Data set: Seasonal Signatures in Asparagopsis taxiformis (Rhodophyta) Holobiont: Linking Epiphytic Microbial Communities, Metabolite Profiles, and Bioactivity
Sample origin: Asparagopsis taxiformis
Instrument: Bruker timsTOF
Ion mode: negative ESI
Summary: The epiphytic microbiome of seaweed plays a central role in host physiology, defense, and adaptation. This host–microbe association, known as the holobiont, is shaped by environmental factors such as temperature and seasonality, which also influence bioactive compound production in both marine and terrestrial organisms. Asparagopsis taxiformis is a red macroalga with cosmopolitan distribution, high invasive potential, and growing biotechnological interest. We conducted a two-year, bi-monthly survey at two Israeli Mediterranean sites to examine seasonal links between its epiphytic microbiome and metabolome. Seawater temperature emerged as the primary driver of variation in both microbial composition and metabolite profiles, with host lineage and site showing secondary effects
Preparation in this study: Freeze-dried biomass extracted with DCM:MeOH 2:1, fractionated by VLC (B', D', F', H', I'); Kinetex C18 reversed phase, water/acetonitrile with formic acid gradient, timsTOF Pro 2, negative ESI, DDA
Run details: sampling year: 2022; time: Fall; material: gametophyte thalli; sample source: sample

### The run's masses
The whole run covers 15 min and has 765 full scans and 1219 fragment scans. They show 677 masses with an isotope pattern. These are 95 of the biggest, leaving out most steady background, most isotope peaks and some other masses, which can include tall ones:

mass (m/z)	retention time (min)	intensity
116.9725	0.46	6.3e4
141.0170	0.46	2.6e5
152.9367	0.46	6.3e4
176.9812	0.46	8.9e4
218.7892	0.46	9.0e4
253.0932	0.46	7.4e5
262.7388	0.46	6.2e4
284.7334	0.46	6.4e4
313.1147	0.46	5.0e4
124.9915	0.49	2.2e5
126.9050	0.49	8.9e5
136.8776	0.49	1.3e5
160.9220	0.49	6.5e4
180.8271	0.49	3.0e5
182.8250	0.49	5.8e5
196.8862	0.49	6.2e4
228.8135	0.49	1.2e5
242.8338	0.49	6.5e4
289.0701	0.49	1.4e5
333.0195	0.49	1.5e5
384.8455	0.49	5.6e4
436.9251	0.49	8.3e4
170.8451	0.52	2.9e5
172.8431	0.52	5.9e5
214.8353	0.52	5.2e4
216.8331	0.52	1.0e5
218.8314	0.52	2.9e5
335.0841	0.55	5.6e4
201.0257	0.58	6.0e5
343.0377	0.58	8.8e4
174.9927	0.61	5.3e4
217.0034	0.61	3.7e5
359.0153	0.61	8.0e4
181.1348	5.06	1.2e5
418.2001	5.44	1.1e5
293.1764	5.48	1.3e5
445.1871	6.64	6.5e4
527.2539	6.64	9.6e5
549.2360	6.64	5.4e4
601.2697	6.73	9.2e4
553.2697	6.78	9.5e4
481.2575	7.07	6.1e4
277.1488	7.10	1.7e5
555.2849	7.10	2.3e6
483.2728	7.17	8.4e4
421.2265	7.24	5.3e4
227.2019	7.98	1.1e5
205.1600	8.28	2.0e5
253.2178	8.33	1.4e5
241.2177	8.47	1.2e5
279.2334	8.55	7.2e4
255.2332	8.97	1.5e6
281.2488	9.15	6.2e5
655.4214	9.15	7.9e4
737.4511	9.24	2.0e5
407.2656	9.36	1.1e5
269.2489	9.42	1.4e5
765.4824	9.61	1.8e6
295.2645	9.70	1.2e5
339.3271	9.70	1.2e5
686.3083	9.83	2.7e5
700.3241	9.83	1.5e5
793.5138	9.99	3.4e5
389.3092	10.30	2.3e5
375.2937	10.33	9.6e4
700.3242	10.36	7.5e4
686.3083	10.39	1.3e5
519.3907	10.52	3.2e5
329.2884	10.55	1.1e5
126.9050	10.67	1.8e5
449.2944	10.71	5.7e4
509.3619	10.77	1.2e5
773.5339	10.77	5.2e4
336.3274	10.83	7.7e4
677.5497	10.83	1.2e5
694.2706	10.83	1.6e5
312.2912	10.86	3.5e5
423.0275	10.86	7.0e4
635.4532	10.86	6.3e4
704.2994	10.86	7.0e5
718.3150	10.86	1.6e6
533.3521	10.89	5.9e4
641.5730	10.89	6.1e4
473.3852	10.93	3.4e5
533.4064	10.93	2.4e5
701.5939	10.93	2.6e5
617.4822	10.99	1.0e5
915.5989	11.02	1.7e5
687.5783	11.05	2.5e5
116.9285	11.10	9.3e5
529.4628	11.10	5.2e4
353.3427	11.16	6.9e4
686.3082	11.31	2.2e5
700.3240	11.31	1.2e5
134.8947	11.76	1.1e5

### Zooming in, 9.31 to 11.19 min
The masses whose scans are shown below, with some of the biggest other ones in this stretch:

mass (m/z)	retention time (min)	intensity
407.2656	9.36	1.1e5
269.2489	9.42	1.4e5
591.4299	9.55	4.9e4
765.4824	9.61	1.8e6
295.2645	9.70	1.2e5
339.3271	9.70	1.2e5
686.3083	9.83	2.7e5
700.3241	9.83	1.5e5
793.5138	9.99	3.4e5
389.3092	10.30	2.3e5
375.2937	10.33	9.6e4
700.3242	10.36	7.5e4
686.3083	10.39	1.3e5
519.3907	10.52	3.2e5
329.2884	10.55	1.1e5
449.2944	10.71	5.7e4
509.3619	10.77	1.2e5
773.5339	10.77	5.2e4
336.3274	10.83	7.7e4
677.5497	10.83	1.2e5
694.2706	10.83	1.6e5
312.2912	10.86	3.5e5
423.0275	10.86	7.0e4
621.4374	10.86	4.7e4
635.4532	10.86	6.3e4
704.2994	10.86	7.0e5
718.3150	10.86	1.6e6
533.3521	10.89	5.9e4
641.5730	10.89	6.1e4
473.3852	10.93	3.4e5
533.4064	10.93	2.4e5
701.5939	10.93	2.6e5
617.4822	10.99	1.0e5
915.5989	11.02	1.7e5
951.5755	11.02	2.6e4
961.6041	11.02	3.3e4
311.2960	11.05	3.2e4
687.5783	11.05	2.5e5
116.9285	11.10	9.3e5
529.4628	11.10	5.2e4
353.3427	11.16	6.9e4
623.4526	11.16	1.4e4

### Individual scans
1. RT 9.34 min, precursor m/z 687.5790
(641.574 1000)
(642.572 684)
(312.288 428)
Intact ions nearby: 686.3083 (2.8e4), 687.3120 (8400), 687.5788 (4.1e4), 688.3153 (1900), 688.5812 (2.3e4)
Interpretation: Tentative composition C40H79O8-. A better scan would help confirm this. Much of the strong signal is not assigned to this ion.

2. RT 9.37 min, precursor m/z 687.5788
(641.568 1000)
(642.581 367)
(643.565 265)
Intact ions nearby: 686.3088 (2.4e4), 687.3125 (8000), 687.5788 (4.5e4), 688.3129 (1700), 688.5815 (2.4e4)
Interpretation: Reads as inorganic or metal-containing ion. (p = 0.80)

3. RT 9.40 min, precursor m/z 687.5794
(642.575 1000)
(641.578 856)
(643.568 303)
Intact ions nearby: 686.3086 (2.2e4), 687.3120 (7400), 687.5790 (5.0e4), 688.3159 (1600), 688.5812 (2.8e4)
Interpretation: Reads as inorganic or metal-containing ion. (p = 0.80)

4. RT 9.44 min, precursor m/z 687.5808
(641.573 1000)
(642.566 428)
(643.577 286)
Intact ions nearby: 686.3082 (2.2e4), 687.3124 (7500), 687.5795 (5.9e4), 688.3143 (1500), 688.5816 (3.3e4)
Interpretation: Reads as inorganic or metal-containing ion. (p = 0.80)

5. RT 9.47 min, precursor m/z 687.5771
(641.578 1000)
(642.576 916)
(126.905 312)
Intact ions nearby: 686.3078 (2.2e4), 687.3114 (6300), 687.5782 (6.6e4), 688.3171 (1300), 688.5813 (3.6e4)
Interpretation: Tentative composition C40H79O8-. A better scan would help confirm this.

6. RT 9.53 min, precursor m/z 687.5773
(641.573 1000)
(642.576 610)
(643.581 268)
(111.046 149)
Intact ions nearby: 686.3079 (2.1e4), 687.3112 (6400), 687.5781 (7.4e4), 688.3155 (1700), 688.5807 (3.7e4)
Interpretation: Reads as inorganic or metal-containing ion. (p = 0.80)

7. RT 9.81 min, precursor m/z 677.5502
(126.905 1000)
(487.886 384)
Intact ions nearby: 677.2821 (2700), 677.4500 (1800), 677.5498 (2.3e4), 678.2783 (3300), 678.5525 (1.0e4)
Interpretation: Reads as inorganic or metal-containing ion. A better scan would help confirm this. (p = 0.78)

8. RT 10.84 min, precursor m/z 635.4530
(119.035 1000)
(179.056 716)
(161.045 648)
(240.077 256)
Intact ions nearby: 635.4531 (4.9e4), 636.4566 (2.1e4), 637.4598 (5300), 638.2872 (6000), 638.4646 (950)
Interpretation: Daucosterol, CCC(CCC(C)C1CCC2C3CC=C4CC(OC5OC(CO)C(O)C(O)C5O)CCC4(C)C3CCC12C)C(C)C or a close isomer (C35H60O6, [M+CH3COO]-). (p = 0.93).
Peaks: m/z 119.035 C4H7O4-; m/z 161.045 C6H9O5-; m/z 179.056 C6H11O6-
Chance of each structure for C35H60O6 [M+CH3COO]-: 0.43 Daucosterol, CCC(CCC(C)C1CCC2C3CC=C4CC(OC5OC(CO)C(O)C(O)C5O)CCC4(C)C3CCC12C)C(C)C; 0.05 CCC(CCC(C)C1CCC2C3CC=C4CC(OC5OC(CO)C(O)C(O)C5O)CCC4(C)C3CC(C)C12)C(C)C; 0.04 CCC(CCC(C)C1CCC2C1CCC1C3(C)CCC(OC4OC(CO)C(O)C(O)C4O)CC3=CCC21C)C(C)C; 0.48 other

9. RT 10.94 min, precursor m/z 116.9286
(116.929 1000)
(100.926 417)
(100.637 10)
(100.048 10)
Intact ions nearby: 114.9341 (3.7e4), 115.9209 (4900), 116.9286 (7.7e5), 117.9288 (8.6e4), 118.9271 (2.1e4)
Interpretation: Reads as inorganic or metal-containing ion. A better scan would help confirm this. (p = 0.78)

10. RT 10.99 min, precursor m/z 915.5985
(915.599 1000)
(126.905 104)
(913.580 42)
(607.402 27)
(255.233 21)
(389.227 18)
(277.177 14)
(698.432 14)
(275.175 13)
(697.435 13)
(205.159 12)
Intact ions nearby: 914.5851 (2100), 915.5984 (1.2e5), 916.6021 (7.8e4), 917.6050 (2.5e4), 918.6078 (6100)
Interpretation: Tentative composition C56H83O10-. A better scan would help confirm this.

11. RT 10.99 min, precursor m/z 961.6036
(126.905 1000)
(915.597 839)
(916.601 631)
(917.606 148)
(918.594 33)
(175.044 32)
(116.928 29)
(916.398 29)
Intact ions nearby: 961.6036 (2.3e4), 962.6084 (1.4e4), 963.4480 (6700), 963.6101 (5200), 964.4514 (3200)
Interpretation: Elutes with scan 10, and together they fit one molecule, C56H84O10, as [M-H]- there and [M+HCOO]- here. That would make the ion C57H85O12-.

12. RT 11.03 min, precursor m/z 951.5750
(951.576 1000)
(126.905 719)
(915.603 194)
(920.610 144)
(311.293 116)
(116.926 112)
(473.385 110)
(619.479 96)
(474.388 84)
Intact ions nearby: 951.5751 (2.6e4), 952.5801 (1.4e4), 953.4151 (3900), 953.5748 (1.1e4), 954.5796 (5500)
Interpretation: Elutes with scan 10, and together they fit one molecule, C56H84O10, as [M-H]- there and [M+Cl]- here. The ion is then C56H84ClO10-.

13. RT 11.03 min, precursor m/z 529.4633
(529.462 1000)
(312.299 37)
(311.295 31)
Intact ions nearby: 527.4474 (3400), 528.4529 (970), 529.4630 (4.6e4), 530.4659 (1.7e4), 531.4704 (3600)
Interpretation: Composition C35H61O3-; not identified further. A better scan would help confirm this.

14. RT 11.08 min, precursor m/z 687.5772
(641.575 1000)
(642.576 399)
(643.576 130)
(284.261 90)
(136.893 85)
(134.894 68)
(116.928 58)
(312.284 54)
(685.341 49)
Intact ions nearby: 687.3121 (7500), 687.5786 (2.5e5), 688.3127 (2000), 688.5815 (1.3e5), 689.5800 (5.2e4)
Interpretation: Reads as inorganic or metal-containing ion. (p = 0.80)

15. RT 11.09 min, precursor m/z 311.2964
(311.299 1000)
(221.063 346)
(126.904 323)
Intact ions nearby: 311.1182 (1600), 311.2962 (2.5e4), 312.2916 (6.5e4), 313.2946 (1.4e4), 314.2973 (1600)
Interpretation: Comes out with scan 13, whose fragments include this mass, so it may be a piece formed before the scan. Going by this scan only: Composition C20H39O2-; not identified further. A better scan would help confirm this.

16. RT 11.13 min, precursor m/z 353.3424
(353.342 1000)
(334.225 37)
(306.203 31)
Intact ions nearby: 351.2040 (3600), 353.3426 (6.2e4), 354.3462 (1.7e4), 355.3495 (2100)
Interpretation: Tentative composition C23H45O2-. A better scan would help confirm this.

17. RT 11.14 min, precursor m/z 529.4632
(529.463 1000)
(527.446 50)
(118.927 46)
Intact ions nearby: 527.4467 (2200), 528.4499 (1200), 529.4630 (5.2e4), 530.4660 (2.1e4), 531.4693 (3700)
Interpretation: Tentative composition C35H61O3-.

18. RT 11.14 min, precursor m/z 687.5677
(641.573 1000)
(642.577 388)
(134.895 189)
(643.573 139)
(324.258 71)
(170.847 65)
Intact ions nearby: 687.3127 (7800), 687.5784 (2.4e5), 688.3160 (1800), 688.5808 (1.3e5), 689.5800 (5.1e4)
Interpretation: Reads as inorganic or metal-containing ion. (p = 0.80)

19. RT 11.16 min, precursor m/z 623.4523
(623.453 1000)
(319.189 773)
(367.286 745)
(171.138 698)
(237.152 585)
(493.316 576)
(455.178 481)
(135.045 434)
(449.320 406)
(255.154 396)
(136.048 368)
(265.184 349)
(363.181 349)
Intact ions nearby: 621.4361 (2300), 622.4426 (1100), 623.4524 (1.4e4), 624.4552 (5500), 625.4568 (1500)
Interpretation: Tentative composition C36H63O8-. A better scan would help confirm this.

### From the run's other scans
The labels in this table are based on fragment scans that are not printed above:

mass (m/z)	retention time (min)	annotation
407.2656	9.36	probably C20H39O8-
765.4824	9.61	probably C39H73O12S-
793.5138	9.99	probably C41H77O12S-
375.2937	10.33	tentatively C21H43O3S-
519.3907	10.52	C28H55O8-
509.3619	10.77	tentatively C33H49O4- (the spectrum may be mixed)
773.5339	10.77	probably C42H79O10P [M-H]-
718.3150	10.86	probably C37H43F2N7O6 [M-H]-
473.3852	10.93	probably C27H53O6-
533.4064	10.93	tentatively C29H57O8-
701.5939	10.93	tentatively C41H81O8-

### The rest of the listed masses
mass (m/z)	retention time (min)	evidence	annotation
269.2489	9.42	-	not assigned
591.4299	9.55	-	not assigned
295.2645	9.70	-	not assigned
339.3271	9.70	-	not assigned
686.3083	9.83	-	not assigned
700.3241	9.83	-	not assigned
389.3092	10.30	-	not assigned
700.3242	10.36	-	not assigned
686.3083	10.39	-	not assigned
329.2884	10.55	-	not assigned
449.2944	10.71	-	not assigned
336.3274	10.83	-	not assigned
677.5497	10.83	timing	probably [M+Cl]- of the molecule that gives 701.5939 (tentatively C39H78O6)
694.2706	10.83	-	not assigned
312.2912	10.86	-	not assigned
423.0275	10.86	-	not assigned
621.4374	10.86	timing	probably [M+HCOO]- of the molecule that gives 635.4532 (Daucosterol or an isomer)
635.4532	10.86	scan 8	Daucosterol or an isomer, C35H60O6 [M+CH3COO]-
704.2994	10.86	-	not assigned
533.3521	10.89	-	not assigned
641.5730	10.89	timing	probably [M-H]- of the molecule that gives 701.5939 (tentatively C39H78O6)
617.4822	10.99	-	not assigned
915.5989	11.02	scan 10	tentatively C56H83O10-, which with 961.6041 and 951.5755 fits [M-H]- of C56H84O10
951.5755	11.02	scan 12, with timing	probably [M+Cl]- of the molecule that gives 915.5989 (tentatively C56H84O10)
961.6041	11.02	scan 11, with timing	probably [M+HCOO]- of the molecule that gives 915.5989 (tentatively C56H84O10)
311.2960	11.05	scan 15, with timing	C20H39O2-, probably an in-source fragment of the molecule that gives 529.4628 (C35H61O3-)
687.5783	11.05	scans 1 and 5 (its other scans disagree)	tentatively C40H79O8- (the spectrum may be mixed)
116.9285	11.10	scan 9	probably an inorganic or metal-containing ion
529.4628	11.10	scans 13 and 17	probably C35H61O3-
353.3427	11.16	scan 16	tentatively C23H45O2-
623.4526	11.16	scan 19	tentatively C36H63O8-

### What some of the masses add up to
- At 10.86 min, 2 masses probably come from one molecule, Daucosterol or an isomer (C35H60O6): 635.4532 [M+CH3COO]- and 621.4374 [M+HCOO]-.
- At 10.93 min, 3 masses probably come from one molecule, C39H78O6: 701.5939 [M+CH3COO]-, 641.5730 [M-H]- and 677.5497 [M+Cl]-.
- At 11.02 min, 3 masses probably come from one molecule, C56H84O10: 915.5989 [M-H]-, 961.6041 [M+HCOO]- and 951.5755 [M+Cl]-.